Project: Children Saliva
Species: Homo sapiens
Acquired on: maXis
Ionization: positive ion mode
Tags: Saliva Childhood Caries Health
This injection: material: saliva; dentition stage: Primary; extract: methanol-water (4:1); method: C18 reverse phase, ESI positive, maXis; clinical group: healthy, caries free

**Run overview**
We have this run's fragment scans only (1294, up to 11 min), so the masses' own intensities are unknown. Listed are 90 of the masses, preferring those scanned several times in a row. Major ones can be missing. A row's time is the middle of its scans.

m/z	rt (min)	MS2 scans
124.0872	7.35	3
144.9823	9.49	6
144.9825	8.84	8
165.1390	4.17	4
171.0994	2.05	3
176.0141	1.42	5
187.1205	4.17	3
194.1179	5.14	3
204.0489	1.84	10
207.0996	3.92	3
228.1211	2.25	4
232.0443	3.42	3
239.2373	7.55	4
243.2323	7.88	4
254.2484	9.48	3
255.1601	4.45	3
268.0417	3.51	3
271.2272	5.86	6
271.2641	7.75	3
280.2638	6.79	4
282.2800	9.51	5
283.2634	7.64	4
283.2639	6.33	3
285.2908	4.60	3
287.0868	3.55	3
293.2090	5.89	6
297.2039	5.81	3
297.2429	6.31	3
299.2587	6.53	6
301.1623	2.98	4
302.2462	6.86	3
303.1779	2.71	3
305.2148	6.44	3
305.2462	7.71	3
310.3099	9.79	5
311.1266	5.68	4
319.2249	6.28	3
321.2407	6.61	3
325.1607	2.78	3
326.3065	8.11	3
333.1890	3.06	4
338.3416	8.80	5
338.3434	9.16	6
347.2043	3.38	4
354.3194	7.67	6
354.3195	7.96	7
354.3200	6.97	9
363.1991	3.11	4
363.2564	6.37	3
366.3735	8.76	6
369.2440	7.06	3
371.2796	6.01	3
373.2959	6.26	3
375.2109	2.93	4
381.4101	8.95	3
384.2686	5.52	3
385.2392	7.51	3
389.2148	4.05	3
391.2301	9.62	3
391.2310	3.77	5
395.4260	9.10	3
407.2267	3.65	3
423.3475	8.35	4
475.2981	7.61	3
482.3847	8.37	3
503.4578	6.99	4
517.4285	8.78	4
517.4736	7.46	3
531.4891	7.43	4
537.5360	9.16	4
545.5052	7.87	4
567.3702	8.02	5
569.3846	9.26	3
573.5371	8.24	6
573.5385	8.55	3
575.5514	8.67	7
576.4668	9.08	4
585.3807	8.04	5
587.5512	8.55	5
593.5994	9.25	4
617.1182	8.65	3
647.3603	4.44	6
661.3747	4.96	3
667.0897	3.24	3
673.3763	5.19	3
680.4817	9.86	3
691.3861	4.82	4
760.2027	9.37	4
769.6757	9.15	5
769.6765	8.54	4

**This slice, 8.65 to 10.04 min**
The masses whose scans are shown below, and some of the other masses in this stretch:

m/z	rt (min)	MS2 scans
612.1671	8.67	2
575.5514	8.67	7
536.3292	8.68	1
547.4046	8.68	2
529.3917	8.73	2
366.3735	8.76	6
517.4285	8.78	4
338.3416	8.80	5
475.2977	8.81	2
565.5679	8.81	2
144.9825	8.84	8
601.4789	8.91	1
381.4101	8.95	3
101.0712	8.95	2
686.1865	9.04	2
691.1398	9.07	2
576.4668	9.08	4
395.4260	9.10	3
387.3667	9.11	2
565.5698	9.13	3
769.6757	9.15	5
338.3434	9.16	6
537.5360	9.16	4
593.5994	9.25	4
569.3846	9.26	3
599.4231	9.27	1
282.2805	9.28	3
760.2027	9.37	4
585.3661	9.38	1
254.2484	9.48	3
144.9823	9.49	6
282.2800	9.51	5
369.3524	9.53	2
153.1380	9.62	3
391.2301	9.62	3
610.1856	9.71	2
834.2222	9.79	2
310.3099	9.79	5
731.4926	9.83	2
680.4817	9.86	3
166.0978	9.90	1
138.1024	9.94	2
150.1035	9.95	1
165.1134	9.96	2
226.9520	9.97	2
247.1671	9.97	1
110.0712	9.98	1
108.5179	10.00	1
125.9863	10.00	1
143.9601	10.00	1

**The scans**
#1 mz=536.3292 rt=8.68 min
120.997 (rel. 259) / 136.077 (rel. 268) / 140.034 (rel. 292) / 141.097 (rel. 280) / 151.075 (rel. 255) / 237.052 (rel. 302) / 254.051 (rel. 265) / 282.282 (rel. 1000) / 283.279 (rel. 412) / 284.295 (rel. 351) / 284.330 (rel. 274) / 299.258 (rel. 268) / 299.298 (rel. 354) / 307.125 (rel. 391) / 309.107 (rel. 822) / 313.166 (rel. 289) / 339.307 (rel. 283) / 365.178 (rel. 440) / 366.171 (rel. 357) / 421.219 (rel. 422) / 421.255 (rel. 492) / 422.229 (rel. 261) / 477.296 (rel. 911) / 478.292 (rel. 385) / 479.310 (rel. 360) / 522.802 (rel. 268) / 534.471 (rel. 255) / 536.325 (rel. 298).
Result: Low-mass fragments fit 140.034 C6H6NO3+.

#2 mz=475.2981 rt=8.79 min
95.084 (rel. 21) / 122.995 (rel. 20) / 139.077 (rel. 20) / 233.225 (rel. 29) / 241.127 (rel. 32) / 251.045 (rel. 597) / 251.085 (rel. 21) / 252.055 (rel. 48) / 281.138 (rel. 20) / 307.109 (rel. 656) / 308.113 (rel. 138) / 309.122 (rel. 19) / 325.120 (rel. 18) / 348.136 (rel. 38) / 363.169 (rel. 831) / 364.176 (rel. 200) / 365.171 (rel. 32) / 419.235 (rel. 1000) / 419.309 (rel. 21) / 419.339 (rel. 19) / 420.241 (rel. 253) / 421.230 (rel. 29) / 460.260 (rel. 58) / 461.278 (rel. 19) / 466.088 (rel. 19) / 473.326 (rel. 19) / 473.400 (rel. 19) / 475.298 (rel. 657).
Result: C28H44O4P+; most likely C28H43O4P as [M+H]+. No structure assigned. Class: Organic phosphoric acids and derivatives.
Peak formulas, by exact mass: m/z 475.298 C28H44O4P+ (precursor); m/z 419.235 C24H36O4P+ (C4H8 lost); m/z 363.169 C20H28O4P+ (C8H16 lost); m/z 307.109 C16H20O4P+ (C12H24 lost); m/z 251.045 C12H12O4P+
Chance of each structure for C28H43O4P [M+H]+: bis(2,4-ditert-butylphenyl) hydrogen phosphate, CC(C)(C)c1ccc(OP(=O)(O)Oc2ccc(C(C)(C)C)cc2C(C)(C)C)c(C(C)(C)C)c1: 0.34; something else: 0.66

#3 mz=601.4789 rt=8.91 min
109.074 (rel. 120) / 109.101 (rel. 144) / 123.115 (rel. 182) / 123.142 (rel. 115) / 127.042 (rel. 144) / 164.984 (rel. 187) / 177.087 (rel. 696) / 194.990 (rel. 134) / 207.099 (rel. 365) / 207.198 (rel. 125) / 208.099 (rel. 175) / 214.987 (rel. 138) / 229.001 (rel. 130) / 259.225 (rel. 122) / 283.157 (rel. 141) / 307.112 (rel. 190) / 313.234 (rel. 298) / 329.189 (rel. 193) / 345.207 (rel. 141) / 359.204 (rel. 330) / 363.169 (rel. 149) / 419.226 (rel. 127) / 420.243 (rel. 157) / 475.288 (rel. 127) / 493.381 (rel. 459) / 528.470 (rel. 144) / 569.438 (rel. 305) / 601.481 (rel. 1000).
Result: Low-mass fragments fit 109.101 C8H13+.

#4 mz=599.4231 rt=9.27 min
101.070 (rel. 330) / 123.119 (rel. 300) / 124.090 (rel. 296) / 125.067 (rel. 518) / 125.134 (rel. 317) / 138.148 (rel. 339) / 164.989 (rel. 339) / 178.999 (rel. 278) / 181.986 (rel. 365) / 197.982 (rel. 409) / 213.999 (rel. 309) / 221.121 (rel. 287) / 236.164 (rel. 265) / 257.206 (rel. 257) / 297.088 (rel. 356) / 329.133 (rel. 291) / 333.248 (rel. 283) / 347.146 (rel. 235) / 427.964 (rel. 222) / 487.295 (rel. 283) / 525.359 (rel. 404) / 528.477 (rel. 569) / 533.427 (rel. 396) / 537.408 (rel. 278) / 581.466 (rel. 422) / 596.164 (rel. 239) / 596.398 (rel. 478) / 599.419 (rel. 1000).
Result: Low-mass fragments fit 125.134 C9H17+, 101.070 C4H9N2O+.

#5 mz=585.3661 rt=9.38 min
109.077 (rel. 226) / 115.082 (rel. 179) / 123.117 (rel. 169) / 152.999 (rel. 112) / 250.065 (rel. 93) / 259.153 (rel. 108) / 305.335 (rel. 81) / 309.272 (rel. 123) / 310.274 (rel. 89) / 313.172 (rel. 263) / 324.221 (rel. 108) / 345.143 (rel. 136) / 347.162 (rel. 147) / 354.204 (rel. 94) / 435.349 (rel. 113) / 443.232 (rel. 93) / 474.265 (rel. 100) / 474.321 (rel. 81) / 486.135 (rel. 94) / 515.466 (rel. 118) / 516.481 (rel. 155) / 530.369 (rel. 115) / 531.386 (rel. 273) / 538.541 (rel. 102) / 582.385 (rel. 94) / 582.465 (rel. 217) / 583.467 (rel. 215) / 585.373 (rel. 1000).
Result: Low-mass fragments fit 123.117 C9H15+, 109.077 C6H9N2+.

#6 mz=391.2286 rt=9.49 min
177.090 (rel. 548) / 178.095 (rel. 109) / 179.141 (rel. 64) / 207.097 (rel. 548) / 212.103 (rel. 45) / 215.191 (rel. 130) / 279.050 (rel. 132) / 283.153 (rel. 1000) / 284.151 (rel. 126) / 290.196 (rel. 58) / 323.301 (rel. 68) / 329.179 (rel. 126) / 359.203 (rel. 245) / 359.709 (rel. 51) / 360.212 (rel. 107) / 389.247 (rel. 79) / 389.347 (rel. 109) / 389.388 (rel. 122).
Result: [M+H]+ of C15H30N6O6: Hexa(methoxymethyl)melamine, COCN(COC)c1nc(N(COC)COC)nc(N(COC)COC)n1, or an isomer much like it. Class: Organonitrogen compounds.
Peak formulas, by exact mass: m/z 360.212 C14H28N6O5+•; m/z 359.203 C14H27N6O5+ (CH4O lost); m/z 283.153 C13H21N3O4+•; m/z 212.103 C9H14N3O3+ (C6H17N3O3 lost); m/z 207.097 C7H15N2O5+ (C8H16N4O lost); m/z 177.090 C11H13O2+
Chance of each structure for C15H30N6O6 [M+H]+: Hexa(methoxymethyl)melamine, COCN(COC)c1nc(N(COC)COC)nc(N(COC)COC)n1: 0.46; something else: 0.54

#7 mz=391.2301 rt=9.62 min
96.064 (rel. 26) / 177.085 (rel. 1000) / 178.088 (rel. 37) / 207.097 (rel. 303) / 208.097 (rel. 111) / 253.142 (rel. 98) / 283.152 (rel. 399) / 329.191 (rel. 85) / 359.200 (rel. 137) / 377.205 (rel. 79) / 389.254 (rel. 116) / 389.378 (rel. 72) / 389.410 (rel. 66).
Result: [M+H]+, C15H30N6O6, COCN(COC)c1nc(N(COC)COC)nc(N(COC)COC)n1, Hexa(methoxymethyl)melamine [level 2]. (Organonitrogen compounds).
Peak formulas, by exact mass: m/z 329.191 C13H25N6O4+ (C2H6O2 lost); m/z 283.152 C13H21N3O4+•; m/z 207.097 C7H15N2O5+ (C8H16N4O lost)

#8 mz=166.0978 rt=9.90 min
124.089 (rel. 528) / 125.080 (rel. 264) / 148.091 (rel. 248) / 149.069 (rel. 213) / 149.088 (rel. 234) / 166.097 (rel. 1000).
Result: C8H12N3O+; most likely C8H11N3O as [M+H]+. No structure assigned.

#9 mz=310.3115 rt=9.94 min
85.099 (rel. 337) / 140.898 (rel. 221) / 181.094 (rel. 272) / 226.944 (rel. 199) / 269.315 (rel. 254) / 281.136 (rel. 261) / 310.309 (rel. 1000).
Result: Tentative composition C20H40NO+.

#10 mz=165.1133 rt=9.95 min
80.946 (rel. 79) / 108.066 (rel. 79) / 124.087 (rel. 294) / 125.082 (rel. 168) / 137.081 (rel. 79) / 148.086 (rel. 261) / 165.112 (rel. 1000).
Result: Tentative composition C8H13N4+. This scan alone may not settle the call.
Peak formulas, by exact mass: m/z 165.112 C8H13N4+ (precursor); m/z 137.081 C6H9N4+ (C2H4 lost); m/z 125.082 C5H9N4+ (C3H4 lost); m/z 124.087 C6H10N3+ (C2H3N lost)

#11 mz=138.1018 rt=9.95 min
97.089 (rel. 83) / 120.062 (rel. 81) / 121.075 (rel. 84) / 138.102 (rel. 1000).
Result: C7H12N3+; most likely C7H11N3 as [M+H]+. No structure assigned. This scan alone may not settle the call.
Peak formulas, by exact mass: m/z 138.102 C7H12N3+ (precursor); m/z 121.075 C7H9N2+ (NH3 lost)

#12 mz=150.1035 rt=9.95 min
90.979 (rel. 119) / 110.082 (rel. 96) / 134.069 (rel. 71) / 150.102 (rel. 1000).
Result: Tentative composition C8H12N3+. This scan alone may not settle the call.

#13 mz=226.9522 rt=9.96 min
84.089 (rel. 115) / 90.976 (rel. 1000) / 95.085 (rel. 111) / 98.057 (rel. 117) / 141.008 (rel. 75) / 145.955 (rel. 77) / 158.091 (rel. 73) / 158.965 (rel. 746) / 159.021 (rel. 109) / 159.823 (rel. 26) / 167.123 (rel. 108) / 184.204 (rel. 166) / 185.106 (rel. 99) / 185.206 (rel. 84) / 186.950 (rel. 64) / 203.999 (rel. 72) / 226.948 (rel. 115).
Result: Reads as salt cluster ion.

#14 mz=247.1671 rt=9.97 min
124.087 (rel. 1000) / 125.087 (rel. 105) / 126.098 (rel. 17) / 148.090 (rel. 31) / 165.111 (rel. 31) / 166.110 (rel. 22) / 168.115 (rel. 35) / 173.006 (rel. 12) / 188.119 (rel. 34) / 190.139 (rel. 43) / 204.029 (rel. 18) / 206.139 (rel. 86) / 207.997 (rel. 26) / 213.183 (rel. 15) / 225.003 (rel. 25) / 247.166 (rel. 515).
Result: Tentative composition C12H19N6+. This scan alone may not settle the call.
Peak formulas, by exact mass: m/z 247.166 C12H19N6+ (precursor); m/z 206.139 C10H16N5+ (C2H3N lost); m/z 124.087 C6H10N3+ (C6H9N3 lost)

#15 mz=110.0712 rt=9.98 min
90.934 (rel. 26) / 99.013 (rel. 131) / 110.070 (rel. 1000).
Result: Tentative composition C5H8N3+. This scan alone may not settle the call.

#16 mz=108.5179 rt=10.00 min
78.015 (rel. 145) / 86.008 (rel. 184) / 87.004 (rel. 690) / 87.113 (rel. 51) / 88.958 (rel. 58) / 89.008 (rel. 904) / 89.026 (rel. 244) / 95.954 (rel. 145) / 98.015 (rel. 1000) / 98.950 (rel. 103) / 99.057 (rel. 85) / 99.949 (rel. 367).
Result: Reads as inorganic or metal-containing ion. This scan alone may not settle the call.

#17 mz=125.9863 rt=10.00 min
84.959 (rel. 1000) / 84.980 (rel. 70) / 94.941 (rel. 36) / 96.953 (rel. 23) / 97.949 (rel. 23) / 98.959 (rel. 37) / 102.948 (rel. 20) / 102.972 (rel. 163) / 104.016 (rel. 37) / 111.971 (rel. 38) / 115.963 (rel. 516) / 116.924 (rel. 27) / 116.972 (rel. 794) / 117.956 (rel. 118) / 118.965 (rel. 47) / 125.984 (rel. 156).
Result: Reads as inorganic or metal-containing ion.

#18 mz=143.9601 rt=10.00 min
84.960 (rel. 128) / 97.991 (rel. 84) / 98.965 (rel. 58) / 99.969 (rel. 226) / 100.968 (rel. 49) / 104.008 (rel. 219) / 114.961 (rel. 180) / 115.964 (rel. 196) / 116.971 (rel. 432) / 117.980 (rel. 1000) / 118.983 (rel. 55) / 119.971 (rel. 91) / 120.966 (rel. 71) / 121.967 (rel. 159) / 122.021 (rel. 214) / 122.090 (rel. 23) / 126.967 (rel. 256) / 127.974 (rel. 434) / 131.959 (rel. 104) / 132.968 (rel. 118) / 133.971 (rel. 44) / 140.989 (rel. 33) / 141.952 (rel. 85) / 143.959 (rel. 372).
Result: Reads as inorganic or metal-containing ion.

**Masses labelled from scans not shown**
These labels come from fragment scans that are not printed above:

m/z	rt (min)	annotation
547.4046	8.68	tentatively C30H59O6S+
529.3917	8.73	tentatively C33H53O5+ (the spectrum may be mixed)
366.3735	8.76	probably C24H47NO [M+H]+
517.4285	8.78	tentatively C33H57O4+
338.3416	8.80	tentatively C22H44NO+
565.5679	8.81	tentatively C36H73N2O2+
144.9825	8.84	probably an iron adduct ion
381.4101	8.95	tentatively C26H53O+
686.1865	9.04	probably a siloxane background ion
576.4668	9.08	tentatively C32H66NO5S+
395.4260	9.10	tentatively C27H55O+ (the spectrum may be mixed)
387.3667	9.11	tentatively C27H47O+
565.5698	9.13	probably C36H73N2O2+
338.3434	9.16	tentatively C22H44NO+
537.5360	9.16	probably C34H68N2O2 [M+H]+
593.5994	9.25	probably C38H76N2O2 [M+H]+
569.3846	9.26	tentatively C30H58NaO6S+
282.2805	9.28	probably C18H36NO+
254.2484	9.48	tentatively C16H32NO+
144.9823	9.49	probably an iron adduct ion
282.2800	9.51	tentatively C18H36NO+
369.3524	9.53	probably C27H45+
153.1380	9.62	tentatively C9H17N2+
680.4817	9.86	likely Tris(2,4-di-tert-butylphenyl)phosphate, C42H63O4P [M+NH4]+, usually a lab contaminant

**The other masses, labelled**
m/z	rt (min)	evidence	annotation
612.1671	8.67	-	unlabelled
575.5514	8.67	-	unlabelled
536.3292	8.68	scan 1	unlabelled
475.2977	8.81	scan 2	probably C28H43O4P [M+H]+
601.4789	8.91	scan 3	unlabelled
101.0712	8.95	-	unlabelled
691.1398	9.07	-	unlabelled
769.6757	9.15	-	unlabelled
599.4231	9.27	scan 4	unlabelled
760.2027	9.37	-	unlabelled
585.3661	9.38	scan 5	unlabelled
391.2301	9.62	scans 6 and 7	Hexa(methoxymethyl)melamine or an isomer, C15H30N6O6 [M+H]+, usually a lab contaminant
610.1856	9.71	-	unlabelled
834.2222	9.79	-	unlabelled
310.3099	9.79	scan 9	tentatively C20H40NO+
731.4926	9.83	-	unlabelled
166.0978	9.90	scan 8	probably C8H11N3O [M+H]+
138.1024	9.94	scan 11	probably C7H11N3 [M+H]+
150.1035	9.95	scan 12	tentatively C8H12N3+
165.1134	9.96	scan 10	tentatively C8H13N4+
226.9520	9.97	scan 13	probably a salt cluster ion
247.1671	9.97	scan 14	tentatively C12H19N6+
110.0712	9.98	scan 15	tentatively C5H8N3+
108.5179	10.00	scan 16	probably an inorganic or metal-containing ion
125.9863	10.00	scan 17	probably an inorganic or metal-containing ion
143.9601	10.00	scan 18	probably an inorganic or metal-containing ion